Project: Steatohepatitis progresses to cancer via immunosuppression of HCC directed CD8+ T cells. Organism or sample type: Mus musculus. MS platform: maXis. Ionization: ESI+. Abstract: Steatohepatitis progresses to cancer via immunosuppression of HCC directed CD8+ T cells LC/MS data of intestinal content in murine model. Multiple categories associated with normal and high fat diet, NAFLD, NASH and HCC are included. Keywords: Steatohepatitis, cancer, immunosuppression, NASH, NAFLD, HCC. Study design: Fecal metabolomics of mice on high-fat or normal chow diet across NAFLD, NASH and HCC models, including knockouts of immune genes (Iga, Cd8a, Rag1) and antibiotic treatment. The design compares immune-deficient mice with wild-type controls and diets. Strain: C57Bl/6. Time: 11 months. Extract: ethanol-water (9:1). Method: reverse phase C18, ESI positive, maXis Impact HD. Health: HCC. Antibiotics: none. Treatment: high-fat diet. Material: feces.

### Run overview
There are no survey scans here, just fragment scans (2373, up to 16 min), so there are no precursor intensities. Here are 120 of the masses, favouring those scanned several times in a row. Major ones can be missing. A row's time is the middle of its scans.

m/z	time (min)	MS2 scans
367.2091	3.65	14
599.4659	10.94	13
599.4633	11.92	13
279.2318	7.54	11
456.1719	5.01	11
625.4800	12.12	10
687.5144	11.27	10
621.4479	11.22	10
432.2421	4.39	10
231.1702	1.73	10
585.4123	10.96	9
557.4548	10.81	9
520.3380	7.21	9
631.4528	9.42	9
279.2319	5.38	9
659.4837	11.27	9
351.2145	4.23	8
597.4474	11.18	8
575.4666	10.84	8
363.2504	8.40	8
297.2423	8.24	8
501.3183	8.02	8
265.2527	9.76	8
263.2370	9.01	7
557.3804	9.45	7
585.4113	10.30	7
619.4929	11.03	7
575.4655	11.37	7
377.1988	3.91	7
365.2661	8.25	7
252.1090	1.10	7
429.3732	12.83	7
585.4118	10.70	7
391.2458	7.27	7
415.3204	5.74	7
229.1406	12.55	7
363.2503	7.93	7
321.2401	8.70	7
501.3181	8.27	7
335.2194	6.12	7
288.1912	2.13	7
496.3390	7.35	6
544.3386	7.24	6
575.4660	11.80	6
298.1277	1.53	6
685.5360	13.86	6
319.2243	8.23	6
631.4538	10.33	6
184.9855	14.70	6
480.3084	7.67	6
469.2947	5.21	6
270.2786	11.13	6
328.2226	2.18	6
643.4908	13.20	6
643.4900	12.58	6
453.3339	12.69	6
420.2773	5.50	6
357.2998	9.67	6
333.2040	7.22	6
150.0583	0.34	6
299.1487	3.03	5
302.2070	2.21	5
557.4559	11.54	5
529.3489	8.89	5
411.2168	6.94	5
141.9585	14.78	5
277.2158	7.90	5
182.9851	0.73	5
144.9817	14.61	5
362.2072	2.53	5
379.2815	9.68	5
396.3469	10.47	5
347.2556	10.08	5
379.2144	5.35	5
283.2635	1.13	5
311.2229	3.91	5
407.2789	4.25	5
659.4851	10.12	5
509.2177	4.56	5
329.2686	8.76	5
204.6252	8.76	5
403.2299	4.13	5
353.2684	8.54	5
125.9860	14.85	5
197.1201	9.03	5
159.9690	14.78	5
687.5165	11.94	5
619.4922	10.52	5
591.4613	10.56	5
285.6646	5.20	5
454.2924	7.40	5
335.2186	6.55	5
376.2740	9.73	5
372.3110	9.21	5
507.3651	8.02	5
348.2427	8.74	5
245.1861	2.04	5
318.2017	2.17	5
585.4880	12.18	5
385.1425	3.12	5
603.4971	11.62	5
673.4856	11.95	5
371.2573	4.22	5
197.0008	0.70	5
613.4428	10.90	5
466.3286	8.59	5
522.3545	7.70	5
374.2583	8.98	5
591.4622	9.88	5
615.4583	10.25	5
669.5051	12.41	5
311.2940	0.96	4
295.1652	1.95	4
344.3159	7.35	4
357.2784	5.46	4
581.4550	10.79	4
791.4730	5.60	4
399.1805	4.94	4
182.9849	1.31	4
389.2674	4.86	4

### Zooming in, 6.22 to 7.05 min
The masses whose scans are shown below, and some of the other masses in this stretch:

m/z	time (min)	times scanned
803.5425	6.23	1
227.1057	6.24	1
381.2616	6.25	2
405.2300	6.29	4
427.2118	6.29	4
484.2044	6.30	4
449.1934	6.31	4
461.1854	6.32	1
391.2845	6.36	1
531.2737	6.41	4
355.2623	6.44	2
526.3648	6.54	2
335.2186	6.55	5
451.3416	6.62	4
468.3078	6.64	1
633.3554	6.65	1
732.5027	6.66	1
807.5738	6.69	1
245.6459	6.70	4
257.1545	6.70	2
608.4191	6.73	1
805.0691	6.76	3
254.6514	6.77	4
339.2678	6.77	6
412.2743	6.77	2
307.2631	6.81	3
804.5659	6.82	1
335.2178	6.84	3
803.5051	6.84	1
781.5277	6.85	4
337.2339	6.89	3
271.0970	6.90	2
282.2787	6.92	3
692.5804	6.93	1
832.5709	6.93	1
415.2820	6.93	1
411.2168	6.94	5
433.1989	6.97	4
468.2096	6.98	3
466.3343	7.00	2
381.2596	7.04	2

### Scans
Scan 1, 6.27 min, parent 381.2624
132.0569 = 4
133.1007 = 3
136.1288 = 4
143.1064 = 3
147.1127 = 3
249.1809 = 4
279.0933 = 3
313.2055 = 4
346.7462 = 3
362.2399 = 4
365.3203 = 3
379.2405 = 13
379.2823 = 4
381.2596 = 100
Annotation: Ion formula probably C20H38NaO5+. A better scan would help confirm this.

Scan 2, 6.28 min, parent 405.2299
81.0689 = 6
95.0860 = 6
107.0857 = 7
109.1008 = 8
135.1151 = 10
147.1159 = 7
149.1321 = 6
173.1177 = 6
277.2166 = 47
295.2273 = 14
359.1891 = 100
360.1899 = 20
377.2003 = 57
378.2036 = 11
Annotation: Ion formula probably C20H37O6S+. Another ion of the same compound would help confirm this.
Annotated peaks:
  81.0689: C6H9+
  95.0860: C7H11+
  107.0857: C8H11+
  109.1008: C8H13+
  147.1159: C11H15+
  149.1321: C11H17+
  173.1177: C9H17O3+
  277.2166: C18H29O2+
  295.2273: C18H31O3+
  359.1891: C18H31O5S+ (C2H6O lost)

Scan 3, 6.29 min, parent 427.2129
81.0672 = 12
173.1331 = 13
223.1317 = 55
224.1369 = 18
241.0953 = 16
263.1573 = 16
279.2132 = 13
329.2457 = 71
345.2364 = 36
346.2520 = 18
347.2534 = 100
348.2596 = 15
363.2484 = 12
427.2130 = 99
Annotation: Ion formula probably C20H36NaO6S+. A better scan would help confirm this.

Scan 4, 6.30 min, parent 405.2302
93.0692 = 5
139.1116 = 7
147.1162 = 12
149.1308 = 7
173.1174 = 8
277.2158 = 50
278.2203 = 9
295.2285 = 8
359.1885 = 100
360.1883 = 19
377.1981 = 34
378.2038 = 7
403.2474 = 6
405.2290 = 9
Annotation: Ion formula probably C20H37O6S+. Another ion of the same compound would help confirm this.
Annotated peaks:
  93.0692: C7H9+
  139.1116: C9H15O+
  147.1162: C11H15+
  173.1174: C9H17O3+
  277.2158: C18H29O2+
  359.1885: C18H31O5S+ (C2H6O lost)
  377.1981: C18H33O6S+ (C2H4 lost)
  405.2290: precursor

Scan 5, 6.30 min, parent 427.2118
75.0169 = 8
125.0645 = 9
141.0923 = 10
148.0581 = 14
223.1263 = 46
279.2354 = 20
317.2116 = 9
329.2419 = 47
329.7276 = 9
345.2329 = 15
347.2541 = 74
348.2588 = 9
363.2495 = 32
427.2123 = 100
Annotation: Ion formula probably C20H36NaO6S+. A better scan would help confirm this.

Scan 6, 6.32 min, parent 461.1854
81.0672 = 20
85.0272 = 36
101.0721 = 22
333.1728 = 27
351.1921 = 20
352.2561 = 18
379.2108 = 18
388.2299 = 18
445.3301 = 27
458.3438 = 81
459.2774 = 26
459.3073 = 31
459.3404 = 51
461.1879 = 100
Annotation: No confident match or formula.

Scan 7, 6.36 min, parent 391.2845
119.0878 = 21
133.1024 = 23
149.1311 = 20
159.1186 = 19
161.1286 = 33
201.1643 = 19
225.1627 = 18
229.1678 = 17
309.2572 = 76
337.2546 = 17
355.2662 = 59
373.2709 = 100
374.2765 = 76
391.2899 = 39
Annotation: Composition C24H39O4+; not identified further.

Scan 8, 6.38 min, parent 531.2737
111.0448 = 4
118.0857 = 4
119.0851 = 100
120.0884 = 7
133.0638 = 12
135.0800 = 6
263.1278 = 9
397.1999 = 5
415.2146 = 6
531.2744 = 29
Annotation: By mass alone: 135.0800 C9H11O+, 119.0851 C9H11+.

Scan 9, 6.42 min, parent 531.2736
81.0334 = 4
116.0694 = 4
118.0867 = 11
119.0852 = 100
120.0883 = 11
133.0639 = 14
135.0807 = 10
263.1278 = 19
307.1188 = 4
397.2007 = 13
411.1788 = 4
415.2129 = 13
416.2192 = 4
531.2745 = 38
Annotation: By mass alone: 135.0807 C9H11O+, 119.0852 C9H11+.

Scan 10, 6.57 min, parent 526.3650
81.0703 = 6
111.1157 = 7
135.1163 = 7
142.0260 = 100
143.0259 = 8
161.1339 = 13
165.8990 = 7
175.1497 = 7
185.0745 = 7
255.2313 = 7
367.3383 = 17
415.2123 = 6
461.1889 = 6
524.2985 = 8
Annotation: By mass alone: 135.1163 C10H15+.

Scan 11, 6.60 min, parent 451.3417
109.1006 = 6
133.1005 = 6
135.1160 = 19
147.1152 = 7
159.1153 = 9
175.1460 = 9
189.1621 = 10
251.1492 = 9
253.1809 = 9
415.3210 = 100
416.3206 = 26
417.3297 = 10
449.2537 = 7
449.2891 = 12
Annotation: C27H47O5+; most likely C27H46O5 as [M+H]+. No structure assigned. Class: Steroids and steroid derivatives.
Annotated peaks:
  109.1006: C8H13+
  133.1005: C10H13+
  135.1160: C10H15+
  415.3210: C27H43O3+ (2 H2O lost)

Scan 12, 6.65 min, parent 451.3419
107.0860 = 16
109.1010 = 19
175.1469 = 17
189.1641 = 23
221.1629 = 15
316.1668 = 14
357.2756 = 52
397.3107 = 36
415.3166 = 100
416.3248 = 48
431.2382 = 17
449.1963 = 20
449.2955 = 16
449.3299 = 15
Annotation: Ion formula probably C27H47O5+.

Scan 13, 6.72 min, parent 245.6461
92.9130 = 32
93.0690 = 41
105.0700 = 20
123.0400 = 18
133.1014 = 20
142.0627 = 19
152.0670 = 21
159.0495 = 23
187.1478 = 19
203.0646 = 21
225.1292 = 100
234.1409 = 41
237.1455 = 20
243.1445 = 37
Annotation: Not annotated.

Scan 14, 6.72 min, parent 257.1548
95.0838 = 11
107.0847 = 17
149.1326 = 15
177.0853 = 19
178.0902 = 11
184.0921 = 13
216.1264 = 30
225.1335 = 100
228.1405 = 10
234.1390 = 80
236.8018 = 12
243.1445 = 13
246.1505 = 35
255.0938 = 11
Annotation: By mass alone: 149.1326 C11H17+.

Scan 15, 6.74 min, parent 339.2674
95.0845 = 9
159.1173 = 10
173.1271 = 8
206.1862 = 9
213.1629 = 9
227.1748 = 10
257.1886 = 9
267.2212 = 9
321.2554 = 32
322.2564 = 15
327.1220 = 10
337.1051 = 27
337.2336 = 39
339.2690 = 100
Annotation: Ion formula probably C24H35O+. A better scan would help confirm this.

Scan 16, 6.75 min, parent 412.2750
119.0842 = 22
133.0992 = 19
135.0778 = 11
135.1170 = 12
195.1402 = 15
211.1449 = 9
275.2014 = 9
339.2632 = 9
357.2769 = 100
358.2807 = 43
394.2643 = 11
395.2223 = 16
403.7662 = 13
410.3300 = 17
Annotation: Neutral losses: H2O to 394.2643. By mass alone: 135.1170 C10H15+.

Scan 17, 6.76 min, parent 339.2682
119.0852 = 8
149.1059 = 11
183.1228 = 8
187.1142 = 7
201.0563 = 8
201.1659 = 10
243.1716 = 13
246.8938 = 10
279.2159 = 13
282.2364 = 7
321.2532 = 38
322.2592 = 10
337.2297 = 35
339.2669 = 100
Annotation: Ion formula probably C24H35O+. A better scan would help confirm this.

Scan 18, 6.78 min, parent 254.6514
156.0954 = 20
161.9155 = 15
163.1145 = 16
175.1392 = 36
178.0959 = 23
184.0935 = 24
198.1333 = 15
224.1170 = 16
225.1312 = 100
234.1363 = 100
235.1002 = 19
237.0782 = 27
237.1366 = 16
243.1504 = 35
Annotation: No annotation.

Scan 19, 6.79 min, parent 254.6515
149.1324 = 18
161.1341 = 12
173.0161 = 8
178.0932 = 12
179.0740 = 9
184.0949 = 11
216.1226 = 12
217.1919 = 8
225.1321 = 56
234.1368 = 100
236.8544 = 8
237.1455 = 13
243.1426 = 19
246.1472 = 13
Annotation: Unknown.

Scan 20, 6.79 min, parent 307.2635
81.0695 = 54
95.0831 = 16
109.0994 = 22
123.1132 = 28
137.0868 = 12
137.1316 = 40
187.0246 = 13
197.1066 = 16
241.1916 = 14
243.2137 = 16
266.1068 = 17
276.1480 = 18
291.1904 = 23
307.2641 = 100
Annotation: Ion formula probably C20H35O2+. Some main peaks are unassigned, so the spectrum may be mixed.

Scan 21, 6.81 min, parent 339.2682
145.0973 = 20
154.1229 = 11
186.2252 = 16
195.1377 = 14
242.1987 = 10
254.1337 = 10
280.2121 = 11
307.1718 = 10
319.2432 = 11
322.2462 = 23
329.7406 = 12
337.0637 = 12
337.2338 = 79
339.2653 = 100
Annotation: No confident match or formula.

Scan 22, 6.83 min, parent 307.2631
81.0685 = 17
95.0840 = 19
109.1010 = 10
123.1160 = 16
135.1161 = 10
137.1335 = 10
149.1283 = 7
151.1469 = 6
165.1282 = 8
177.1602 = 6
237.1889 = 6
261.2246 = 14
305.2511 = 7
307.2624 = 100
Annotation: Composition C20H35O2+; not identified further.

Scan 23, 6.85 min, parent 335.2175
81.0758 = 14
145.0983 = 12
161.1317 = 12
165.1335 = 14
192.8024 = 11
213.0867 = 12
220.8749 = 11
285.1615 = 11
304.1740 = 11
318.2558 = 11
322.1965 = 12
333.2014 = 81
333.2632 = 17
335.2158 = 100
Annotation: Neutral losses: CH5N to 304.1740.

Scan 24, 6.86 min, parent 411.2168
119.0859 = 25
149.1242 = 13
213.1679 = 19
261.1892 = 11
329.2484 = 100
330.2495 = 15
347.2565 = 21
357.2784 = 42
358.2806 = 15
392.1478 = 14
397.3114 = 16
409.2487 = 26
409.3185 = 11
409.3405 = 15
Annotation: Ion formula probably C20H36NaO5S+. A better scan would help confirm this. Some main peaks are unassigned, so the spectrum may be mixed.

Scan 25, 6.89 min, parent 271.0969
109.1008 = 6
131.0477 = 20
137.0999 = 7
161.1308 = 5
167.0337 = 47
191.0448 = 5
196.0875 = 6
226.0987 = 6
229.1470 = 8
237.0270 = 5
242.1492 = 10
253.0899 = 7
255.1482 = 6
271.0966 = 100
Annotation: Tentatively 5-hydroxy-7-methoxy-2-phenyl-2,3-dihydrochromen-4-one, COc1cc(O)c2c(c1)OC(c1ccccc1)CC2=O or a related isomer (C16H14O4, [M+H]+).

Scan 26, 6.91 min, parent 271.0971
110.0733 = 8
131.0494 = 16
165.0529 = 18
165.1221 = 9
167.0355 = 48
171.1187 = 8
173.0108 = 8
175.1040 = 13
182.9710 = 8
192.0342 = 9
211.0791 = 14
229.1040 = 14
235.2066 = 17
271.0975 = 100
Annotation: Composition C16H15O4+; not identified further. A better scan would help confirm this.

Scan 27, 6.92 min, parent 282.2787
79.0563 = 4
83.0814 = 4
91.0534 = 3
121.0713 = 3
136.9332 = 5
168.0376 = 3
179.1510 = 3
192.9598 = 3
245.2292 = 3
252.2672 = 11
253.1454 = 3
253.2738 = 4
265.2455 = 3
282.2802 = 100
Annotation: Ion formula probably C18H36NO+.

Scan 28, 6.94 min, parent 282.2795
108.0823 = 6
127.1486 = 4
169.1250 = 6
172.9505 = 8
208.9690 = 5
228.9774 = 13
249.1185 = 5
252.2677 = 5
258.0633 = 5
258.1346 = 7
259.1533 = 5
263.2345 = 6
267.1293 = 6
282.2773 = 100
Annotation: Composition C18H36NO+; not identified further. A better scan would help confirm this.

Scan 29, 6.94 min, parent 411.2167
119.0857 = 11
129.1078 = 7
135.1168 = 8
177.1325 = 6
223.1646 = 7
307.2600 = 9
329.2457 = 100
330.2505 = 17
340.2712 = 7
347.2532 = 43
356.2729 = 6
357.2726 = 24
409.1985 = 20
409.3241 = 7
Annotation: Ion formula probably C20H36NaO5S+. A better scan would help confirm this.

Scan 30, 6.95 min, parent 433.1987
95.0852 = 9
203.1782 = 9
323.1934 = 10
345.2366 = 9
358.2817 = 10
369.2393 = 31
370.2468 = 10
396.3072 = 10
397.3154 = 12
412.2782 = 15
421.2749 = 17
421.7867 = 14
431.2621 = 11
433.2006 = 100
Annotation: By mass alone: 95.0852 C7H11+.

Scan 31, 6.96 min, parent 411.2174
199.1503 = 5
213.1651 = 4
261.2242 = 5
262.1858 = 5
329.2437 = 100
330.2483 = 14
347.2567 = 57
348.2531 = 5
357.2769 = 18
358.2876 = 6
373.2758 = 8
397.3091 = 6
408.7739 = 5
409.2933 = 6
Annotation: Ion formula probably C20H36NaO5S+.
Annotated peaks:
  199.1503: C12H23S+
  261.2242: C15H33OS+
  329.2437: C20H34NaO2+ (H2O3S lost)

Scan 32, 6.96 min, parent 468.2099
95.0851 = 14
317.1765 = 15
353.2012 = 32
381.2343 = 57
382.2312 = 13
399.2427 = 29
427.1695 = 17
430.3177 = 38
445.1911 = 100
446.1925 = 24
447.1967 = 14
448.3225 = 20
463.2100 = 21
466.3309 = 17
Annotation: By mass alone: 95.0851 C7H11+.

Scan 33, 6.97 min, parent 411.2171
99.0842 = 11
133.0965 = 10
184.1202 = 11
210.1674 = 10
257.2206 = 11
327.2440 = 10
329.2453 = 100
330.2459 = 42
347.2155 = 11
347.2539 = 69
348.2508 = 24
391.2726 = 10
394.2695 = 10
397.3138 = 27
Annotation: Ion formula probably C20H36NaO5S+. A better scan would help confirm this.

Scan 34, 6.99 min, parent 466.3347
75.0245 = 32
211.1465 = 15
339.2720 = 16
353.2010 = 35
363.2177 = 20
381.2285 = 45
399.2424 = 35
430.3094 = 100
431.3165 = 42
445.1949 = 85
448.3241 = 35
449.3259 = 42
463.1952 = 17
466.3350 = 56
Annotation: Ion formula probably C27H48NO3S+. Some main peaks are unassigned, so the spectrum may be mixed.

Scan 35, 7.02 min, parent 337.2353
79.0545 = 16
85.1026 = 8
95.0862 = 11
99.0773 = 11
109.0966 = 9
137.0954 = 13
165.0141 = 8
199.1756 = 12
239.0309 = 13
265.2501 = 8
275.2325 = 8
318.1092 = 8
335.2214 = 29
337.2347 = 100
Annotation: By mass alone: 137.0954 C9H13O+, 79.0545 C6H7+.

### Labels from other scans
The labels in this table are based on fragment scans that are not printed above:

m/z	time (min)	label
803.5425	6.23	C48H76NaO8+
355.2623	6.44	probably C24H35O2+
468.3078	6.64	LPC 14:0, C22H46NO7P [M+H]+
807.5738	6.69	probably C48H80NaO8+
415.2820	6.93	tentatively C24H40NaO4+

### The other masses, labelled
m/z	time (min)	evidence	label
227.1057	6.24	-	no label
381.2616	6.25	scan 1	tentatively C20H38NaO5+
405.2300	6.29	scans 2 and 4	tentatively C20H37O6S+
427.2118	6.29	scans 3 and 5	tentatively C20H36NaO6S+
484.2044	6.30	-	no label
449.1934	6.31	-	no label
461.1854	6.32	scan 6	no label
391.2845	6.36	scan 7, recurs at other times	probably C24H39O4+ (perhaps background, or a peak's tail)
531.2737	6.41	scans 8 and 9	no label
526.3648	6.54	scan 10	no label
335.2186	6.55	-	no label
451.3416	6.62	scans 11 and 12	probably C27H46O5 [M+H]+
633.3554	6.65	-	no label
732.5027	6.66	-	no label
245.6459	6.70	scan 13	no label
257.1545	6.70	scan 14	no label
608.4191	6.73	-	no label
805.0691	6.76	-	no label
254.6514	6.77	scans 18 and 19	no label
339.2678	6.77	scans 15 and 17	tentatively C24H35O+
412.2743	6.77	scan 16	no label
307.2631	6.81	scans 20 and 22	tentatively C20H35O2+ (the spectrum may be mixed)
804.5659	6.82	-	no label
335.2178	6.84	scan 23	no label
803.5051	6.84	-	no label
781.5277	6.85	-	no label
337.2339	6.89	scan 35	no label
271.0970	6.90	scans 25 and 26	tentatively 5-hydroxy-7-methoxy-2-phenyl-2,3-dihydrochromen-4-one or an isomer, C16H14O4 [M+H]+
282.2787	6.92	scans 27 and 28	tentatively C18H36NO+
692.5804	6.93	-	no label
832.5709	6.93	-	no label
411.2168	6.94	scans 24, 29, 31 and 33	tentatively C20H36NaO5S+ (the spectrum may be mixed)
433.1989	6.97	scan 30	no label
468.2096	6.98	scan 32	no label
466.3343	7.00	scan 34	tentatively C27H48NO3S+ (the spectrum may be mixed)
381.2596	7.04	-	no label